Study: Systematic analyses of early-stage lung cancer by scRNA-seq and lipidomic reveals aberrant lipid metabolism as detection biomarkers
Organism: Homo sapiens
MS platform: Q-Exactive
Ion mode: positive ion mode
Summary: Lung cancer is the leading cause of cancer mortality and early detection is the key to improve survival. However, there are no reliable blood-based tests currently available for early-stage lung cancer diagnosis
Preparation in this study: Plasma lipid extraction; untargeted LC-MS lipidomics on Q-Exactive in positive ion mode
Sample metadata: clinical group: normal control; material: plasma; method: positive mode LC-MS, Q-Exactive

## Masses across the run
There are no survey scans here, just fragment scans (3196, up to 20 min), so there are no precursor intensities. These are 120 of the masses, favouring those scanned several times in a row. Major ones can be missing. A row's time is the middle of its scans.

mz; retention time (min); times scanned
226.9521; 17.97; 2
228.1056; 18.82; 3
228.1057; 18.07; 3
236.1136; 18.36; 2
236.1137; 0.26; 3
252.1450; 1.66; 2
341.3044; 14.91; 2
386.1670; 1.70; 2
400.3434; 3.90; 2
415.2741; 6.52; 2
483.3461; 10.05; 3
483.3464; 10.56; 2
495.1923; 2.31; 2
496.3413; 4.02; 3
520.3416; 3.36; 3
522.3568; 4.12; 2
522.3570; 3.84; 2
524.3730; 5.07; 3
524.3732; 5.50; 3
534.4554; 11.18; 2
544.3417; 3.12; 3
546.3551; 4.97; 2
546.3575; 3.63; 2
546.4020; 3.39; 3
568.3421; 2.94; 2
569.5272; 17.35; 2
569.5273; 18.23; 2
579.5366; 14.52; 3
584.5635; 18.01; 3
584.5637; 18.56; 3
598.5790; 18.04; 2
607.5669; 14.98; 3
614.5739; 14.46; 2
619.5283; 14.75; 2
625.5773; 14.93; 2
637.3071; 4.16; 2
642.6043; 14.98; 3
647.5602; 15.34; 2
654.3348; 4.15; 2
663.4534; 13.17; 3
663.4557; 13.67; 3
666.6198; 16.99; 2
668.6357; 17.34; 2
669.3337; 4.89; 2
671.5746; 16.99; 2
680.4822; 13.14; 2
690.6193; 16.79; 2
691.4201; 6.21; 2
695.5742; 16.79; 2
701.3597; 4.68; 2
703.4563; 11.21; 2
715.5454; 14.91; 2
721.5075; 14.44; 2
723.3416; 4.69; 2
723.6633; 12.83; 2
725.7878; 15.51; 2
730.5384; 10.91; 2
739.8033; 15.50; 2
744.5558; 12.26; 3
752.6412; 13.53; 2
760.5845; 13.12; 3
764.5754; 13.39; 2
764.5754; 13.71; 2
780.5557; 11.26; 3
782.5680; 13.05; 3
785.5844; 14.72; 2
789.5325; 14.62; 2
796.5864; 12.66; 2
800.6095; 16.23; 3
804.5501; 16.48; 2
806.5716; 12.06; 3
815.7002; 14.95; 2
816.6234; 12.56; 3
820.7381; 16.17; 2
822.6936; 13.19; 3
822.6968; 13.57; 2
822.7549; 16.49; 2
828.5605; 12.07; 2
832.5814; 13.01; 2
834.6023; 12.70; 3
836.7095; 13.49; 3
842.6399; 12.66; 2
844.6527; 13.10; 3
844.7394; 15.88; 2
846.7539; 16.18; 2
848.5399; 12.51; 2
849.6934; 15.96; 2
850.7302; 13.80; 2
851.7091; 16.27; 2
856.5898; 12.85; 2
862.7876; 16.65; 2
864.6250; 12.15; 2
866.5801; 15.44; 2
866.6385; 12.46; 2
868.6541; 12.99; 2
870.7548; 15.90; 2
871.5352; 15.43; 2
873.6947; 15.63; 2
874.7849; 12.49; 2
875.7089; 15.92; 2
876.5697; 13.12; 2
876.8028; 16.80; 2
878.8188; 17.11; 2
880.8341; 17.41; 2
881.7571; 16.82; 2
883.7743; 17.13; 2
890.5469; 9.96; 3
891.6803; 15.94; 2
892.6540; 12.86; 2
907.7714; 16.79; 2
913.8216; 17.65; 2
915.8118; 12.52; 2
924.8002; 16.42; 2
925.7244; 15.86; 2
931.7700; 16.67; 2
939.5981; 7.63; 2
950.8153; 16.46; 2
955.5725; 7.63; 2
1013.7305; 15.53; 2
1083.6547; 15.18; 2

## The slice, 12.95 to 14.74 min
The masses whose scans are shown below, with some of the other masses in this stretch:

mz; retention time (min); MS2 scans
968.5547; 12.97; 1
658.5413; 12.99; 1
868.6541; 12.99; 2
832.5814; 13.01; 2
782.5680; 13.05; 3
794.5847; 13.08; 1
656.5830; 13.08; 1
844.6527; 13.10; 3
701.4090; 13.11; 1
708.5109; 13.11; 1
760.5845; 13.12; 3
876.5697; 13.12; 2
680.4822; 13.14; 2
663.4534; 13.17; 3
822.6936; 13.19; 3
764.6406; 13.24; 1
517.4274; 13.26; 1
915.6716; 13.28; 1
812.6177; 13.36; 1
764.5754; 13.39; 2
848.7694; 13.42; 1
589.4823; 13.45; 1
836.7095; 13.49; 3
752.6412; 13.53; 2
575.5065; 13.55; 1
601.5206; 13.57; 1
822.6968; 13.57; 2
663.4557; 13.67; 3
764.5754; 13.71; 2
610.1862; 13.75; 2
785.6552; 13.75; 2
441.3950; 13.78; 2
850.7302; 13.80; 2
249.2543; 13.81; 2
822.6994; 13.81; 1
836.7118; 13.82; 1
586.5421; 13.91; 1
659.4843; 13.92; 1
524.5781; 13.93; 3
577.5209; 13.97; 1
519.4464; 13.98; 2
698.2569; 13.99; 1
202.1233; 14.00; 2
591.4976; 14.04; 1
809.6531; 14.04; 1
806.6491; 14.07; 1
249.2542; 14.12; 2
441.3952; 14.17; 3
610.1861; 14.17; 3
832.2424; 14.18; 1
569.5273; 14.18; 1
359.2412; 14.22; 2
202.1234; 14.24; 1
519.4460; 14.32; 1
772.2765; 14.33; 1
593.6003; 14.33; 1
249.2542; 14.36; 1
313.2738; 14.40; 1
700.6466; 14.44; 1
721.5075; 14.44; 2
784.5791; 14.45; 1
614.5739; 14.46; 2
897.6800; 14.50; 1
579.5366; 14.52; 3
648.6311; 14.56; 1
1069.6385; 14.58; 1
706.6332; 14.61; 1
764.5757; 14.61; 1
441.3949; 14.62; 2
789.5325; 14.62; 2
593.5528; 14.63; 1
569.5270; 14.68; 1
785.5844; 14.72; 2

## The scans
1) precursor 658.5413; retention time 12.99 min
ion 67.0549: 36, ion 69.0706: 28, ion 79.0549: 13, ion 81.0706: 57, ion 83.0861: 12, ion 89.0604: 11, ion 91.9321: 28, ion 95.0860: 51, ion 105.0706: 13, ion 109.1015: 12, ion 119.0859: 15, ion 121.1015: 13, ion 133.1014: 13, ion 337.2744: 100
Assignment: Ion C41H72NO5+, likely [M+NH4]+ of C41H68O5; structure open. Confidence 0.95.
Assigned peaks:
- 337.2744 = C21H37O3+
- 133.1014 = C10H13+
- 121.1015 = C9H13+
- 119.0859 = C9H11+
- 109.1015 = C8H13+
- 105.0706 = C8H9+
- 95.0860 = C7H11+
- 83.0861 = C6H11+
- 81.0706 = C6H9+
- 79.0549 = C6H7+
- 69.0706 = C5H9+
- 67.0549 = C5H7+

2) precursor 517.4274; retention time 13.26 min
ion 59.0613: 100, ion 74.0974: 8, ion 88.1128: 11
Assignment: Small ions: 88.1128 C5H14N+, 74.0974 C4H12N+, 59.0613 C2H7N2+.

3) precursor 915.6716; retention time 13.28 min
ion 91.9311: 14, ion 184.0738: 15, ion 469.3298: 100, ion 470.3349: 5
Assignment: Tentative composition C56H92NaO8+. Confidence 0.56.
Assigned peaks:
- 469.3298 = C28H46NaO4+

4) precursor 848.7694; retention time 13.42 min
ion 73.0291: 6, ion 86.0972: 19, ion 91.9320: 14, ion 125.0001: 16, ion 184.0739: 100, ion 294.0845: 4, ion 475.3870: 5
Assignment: Small ions: 86.0972 C5H12N+, 73.0291 C3H5O2+.

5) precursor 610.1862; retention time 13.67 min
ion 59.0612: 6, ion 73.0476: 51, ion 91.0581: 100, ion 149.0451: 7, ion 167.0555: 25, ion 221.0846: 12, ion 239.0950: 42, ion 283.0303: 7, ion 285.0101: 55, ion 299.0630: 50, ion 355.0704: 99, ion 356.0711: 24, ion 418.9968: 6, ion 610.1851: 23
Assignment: Reads as siloxane background ion. Confidence 0.95.

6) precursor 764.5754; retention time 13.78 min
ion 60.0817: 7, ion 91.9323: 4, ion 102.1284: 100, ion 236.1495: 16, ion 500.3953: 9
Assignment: Small ions: 102.1284 C6H16N+, 60.0817 C3H10N+.

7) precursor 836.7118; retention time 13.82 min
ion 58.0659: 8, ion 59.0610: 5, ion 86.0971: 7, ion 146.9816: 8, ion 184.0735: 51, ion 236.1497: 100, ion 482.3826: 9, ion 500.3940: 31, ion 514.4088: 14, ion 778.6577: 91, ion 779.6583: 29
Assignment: Small ions: 86.0971 C5H12N+, 59.0610 C2H7N2+, 58.0659 C3H8N+.

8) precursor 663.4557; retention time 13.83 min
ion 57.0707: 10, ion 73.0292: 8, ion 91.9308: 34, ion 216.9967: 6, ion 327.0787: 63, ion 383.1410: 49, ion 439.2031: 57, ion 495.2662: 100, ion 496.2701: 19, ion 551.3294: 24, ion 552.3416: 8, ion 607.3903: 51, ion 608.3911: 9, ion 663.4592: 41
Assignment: [M+H]+ of C42H63O4P; probably Tris(2,4-di-tert-butylphenyl)phosphate, CC(C)(C)c1ccc(OP(=O)(Oc2ccc(C(C)(C)C)cc2C(C)(C)C)Oc2ccc(C(C)(C)C)cc2C(C)(C)C)c(C(C)(C)C)c1 or a near isomer. Confidence 0.77.
Possible structures for C42H63O4P [M+H]+ (probability):
- 0.42 Tris(2,4-di-tert-butylphenyl)phosphate, CC(C)(C)c1ccc(OP(=O)(Oc2ccc(C(C)(C)C)cc2C(C)(C)C)Oc2ccc(C(C)(C)C)cc2C(C)(C)C)c(C(C)(C)C)c1
- 0.05 tris(3,5-ditert-butylphenyl) phosphate, CC(C)(C)c1cc(OP(=O)(Oc2cc(C(C)(C)C)cc(C(C)(C)C)c2)Oc2cc(C(C)(C)C)cc(C(C)(C)C)c2)cc(C(C)(C)C)c1
- 0.05 tris[2-(2,4,4-trimethylpentan-2-yl)phenyl] phosphate, CC(C)(C)CC(C)(C)c1ccccc1OP(=O)(Oc1ccccc1C(C)(C)CC(C)(C)C)Oc1ccccc1C(C)(C)CC(C)(C)C
- 0.48 not listed
Assigned peaks:
- 663.4592 = precursor
- 551.3294 = C34H48O4P+
- 495.2662 = C30H40O4P+
- 383.1410 = C22H24O4P+
- 327.0787 = C18H16O4P+
- 57.0707 = C4H9+

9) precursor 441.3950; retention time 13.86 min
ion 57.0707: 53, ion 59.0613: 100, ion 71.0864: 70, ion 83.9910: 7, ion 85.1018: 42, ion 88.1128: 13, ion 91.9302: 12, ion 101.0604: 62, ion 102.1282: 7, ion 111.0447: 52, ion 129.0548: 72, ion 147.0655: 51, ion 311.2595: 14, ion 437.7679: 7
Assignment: Ion C27H53O4+, likely [M+H]+ of C27H52O4; structure open. Confidence 0.90.
Possible structures for C27H52O4 [M+H]+ (probability):
- 0.14 CCCCCCCCCCCCCOC(=O)CCCCC(=O)OCCCCCCCC (in silico)
- 0.86 not listed
Assigned peaks:
- 311.2595 = C19H35O3+
- 147.0655 = C6H11O4+
- 129.0548 = C6H9O3+
- 111.0447 = C6H7O2+
- 101.0604 = C5H9O2+
- 85.1018 = C6H13+
- 71.0864 = C5H11+
- 57.0707 = C4H9+

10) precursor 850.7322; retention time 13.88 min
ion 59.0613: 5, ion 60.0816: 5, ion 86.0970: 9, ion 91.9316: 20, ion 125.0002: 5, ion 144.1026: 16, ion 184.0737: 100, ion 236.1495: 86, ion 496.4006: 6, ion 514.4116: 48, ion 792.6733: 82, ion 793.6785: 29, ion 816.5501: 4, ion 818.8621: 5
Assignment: Small ions: 86.0970 C5H12N+, 60.0816 C3H10N+, 59.0613 C2H7N2+.

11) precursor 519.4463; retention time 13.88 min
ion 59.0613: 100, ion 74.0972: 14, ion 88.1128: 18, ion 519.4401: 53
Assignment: Small ions: 88.1128 C5H14N+, 74.0972 C4H12N+, 59.0613 C2H7N2+.

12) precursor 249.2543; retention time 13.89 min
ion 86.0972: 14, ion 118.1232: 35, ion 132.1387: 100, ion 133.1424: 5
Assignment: Small ions: 132.1387 C7H18NO+, 118.1232 C6H16NO+.

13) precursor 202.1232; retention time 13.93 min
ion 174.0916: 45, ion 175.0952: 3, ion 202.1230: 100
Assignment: Tentatively 6-ethoxy-2,4-dimethylquinoline, CCOc1ccc2nc(C)cc(C)c2c1 (C13H15NO, [M+H]+). Confidence 0.66.
Possible structures for C13H15NO [M+H]+ (probability):
- 0.66 6-ethoxy-2,4-dimethylquinoline, CCOc1ccc2nc(C)cc(C)c2c1
- 0.34 not listed
Assigned peaks:
- 202.1230 = precursor
- 174.0916 = C11H12NO+

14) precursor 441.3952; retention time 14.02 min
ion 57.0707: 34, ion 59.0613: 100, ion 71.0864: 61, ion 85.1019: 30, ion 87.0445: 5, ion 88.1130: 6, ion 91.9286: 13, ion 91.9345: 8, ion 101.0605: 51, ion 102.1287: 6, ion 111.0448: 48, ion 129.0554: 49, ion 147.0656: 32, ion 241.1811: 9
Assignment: Ion C27H53O4+, likely [M+H]+ of C27H52O4; structure open. Confidence 0.90. Likely class: Fatty Acyls.
Possible structures for C27H52O4 [M+H]+ (probability):
- 0.14 CCCCCCCCCCCCCOC(=O)CCCCC(=O)OCCCCCCCC (in silico)
- 0.86 not listed
Assigned peaks:
- 241.1811 = C14H25O3+
- 147.0656 = C6H11O4+
- 129.0554 = C6H9O3+
- 111.0448 = C6H7O2+
- 101.0605 = C5H9O2+
- 87.0445 = C4H7O2+
- 85.1019 = C6H13+
- 71.0864 = C5H11+
- 57.0707 = C4H9+

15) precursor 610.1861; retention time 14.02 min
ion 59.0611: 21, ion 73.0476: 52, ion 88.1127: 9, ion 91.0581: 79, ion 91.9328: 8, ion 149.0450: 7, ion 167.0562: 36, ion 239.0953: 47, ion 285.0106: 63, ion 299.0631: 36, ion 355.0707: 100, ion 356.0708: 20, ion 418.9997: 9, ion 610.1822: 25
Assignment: Reads as siloxane background ion. Confidence 0.95.

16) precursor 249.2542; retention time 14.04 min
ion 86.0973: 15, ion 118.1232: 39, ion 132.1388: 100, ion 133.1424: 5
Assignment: Small ions: 132.1388 C7H18NO+, 118.1232 C6H16NO+.

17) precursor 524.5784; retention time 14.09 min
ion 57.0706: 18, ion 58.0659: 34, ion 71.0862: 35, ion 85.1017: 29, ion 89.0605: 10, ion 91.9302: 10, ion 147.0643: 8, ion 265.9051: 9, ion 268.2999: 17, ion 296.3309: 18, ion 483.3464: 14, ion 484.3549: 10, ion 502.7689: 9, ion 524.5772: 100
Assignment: Tentative composition C35H74NO+. Confidence 0.72.
Assigned peaks:
- 524.5772 = precursor
- 268.2999 = C18H38N+
- 85.1017 = C6H13+
- 71.0862 = C5H11+
- 58.0659 = C3H8N+
- 57.0706 = C4H9+

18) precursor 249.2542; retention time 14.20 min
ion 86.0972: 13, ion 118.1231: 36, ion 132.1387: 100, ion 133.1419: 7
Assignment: Small ions: 132.1387 C7H18NO+, 118.1231 C6H16NO+.

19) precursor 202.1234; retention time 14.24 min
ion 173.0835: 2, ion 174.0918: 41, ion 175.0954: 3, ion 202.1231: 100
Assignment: Tentatively 6-ethoxy-2,4-dimethylquinoline, CCOc1ccc2nc(C)cc(C)c2c1 (C13H15NO, [M+H]+). Confidence 0.67.
Possible structures for C13H15NO [M+H]+ (probability):
- 0.67 6-ethoxy-2,4-dimethylquinoline, CCOc1ccc2nc(C)cc(C)c2c1
- 0.33 not listed
Assigned peaks:
- 202.1231 = precursor
- 174.0918 = C11H12NO+

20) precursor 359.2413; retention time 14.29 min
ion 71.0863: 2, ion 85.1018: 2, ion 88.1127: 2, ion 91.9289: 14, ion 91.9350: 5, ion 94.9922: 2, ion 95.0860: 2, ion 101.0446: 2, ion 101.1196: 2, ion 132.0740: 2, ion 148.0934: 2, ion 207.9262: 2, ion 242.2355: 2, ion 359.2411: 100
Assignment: Composition C17H36NaO6+; not identified further. Another ion of the same compound would help confirm this.

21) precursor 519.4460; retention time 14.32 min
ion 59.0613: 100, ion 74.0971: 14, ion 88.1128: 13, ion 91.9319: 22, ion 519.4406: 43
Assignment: Small ions: 88.1128 C5H14N+, 74.0971 C4H12N+, 59.0613 C2H7N2+.

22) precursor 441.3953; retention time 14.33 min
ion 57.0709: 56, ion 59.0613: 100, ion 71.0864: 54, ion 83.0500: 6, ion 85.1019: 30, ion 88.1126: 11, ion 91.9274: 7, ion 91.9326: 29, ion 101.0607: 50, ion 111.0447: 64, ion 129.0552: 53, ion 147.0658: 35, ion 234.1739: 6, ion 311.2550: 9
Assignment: Ion C27H53O4+, likely [M+H]+ of C27H52O4; structure open. Confidence 0.89.
Possible structures for C27H52O4 [M+H]+ (probability):
- 0.14 CCCCCCCCCCCCCOC(=O)CCCCC(=O)OCCCCCCCC (in silico)
- 0.86 not listed
Assigned peaks:
- 147.0658 = C6H11O4+
- 129.0552 = C6H9O3+
- 111.0447 = C6H7O2+
- 101.0607 = C5H9O2+
- 85.1019 = C6H13+
- 83.0500 = C5H7O+
- 71.0864 = C5H11+
- 57.0709 = C4H9+

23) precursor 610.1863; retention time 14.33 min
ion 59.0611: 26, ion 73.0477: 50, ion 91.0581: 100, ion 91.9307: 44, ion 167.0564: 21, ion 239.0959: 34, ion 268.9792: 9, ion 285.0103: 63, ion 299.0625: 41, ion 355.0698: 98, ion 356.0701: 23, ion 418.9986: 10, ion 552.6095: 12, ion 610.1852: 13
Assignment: Reads as siloxane background ion. Confidence 0.95.

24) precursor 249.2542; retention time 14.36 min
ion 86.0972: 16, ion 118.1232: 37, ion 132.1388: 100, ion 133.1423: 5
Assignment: Small ions: 132.1388 C7H18NO+, 118.1232 C6H16NO+.

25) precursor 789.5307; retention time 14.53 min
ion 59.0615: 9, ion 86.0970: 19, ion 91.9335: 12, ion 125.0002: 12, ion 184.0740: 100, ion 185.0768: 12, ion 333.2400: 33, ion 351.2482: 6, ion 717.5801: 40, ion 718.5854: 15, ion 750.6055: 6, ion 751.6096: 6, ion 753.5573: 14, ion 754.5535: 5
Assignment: Neutral losses: HCl to 753.5573. Small ions: 86.0970 C5H12N+, 59.0615 C2H7N2+.

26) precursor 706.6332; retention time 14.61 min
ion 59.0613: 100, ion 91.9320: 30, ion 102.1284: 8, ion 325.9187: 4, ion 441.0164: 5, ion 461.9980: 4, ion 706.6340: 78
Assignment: Small ions: 102.1284 C6H16N+, 59.0613 C2H7N2+.

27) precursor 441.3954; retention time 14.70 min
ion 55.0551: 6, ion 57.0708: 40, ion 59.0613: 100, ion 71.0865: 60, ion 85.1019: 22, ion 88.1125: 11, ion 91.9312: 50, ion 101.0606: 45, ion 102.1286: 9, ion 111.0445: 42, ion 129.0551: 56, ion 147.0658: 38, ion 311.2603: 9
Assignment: Ion C27H53O4+, likely [M+H]+ of C27H52O4; structure open. Confidence 0.89. Likely class: Fatty Acyls.
Possible structures for C27H52O4 [M+H]+ (probability):
- 0.14 CCCCCCCCCCCCCOC(=O)CCCCC(=O)OCCCCCCCC (in silico)
- 0.86 not listed
Assigned peaks:
- 311.2603 = C19H35O3+
- 147.0658 = C6H11O4+
- 129.0551 = C6H9O3+
- 111.0445 = C6H7O2+
- 101.0606 = C5H9O2+
- 85.1019 = C6H13+
- 71.0865 = C5H11+
- 57.0708 = C4H9+
- 55.0551 = C4H7+

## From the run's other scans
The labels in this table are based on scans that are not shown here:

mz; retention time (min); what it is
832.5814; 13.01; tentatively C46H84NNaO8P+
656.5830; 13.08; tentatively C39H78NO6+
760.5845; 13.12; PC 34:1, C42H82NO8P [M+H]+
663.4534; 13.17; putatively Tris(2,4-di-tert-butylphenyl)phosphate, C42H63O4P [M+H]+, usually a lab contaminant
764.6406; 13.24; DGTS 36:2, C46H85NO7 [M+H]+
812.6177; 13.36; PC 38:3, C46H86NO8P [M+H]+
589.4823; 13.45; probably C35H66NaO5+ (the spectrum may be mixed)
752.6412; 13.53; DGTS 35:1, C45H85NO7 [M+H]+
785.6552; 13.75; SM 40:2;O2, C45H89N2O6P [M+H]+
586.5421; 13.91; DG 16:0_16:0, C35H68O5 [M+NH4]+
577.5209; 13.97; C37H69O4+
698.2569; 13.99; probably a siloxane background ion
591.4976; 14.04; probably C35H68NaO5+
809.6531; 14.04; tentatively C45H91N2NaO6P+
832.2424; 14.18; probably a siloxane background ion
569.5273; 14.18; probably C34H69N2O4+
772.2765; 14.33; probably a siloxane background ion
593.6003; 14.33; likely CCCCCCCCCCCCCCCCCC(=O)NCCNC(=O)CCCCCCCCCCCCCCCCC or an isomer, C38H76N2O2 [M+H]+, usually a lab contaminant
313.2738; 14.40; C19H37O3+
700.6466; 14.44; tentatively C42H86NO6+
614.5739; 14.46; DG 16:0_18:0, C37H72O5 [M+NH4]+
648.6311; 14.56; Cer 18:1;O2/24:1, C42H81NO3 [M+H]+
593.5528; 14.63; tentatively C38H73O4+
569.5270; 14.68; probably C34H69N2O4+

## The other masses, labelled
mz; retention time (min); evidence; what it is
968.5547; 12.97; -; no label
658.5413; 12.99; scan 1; probably C41H68O5 [M+NH4]+
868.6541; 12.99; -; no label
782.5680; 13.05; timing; probably [M+Na]+ of the molecule that gives 760.5845 (PC 34:1)
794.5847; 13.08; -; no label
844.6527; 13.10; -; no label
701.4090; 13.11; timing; probably [M+K]+ of the molecule that gives 663.4534 (putatively Tris(2,4-di-tert-butylphenyl)phosphate), usually a lab contaminant
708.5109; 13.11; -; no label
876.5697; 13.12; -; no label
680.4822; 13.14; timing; probably [M+NH4]+ of the molecule that gives 663.4534 (putatively Tris(2,4-di-tert-butylphenyl)phosphate), usually a lab contaminant
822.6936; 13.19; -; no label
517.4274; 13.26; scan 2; no label
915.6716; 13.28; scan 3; tentatively C56H92NaO8+
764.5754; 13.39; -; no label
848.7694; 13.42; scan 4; no label
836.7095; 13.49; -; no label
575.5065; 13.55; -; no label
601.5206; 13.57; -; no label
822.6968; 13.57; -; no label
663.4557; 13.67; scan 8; likely Tris(2,4-di-tert-butylphenyl)phosphate or an isomer, C42H63O4P [M+H]+, usually a lab contaminant
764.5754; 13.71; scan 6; no label
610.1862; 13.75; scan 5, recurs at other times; probably a siloxane background ion (perhaps background, or a peak's tail)
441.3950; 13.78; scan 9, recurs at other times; probably C27H52O4 [M+H]+ (perhaps background, or a peak's tail)
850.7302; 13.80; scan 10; no label
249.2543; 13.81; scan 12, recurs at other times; no label (perhaps background, or a peak's tail)
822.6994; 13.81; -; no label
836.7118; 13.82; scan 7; no label
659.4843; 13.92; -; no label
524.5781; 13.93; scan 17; tentatively C35H74NO+
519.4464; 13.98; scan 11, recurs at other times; no label (perhaps background, or a peak's tail)
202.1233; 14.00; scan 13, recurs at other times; tentatively 6-ethoxy-2,4-dimethylquinoline, C13H15NO [M+H]+ (perhaps background, or a peak's tail)
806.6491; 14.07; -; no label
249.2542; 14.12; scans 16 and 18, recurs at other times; no label (perhaps background, or a peak's tail)
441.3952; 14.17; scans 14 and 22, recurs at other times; probably C27H52O4 [M+H]+ (perhaps background, or a peak's tail)
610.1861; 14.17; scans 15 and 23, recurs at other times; probably a siloxane background ion (perhaps background, or a peak's tail)
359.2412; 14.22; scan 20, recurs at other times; probably C17H36NaO6+ (perhaps background, or a peak's tail)
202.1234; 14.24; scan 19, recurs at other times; tentatively 6-ethoxy-2,4-dimethylquinoline, C13H15NO [M+H]+ (perhaps background, or a peak's tail)
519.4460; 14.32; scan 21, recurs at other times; no label (perhaps background, or a peak's tail)
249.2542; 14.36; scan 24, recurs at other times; no label (perhaps background, or a peak's tail)
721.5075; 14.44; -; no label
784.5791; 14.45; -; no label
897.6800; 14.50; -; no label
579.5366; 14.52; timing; probably [M+H-H2O]+ of the molecule that gives 614.5739 (DG 16:0_18:0)
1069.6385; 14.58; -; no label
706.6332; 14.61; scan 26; no label
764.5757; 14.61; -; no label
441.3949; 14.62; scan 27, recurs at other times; probably C27H52O4 [M+H]+ (perhaps background, or a peak's tail)
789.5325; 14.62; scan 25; no label
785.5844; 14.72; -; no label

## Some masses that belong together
- At 13.12 min, 2 masses probably come from one molecule, PC 34:1 (C42H82NO8P): 760.5845 [M+H]+ and 782.5680 [M+Na]+.
- At 13.17 min, 3 masses probably come from one molecule, putatively Tris(2,4-di-tert-butylphenyl)phosphate (C42H63O4P), usually a lab contaminant: 663.4534 [M+H]+, 680.4822 [M+NH4]+ and 701.4090 [M+K]+.
- At 14.46 min, 2 masses probably come from one molecule, DG 16:0_18:0 (C37H72O5): 614.5739 [M+NH4]+ and 579.5366 [M+H-H2O]+.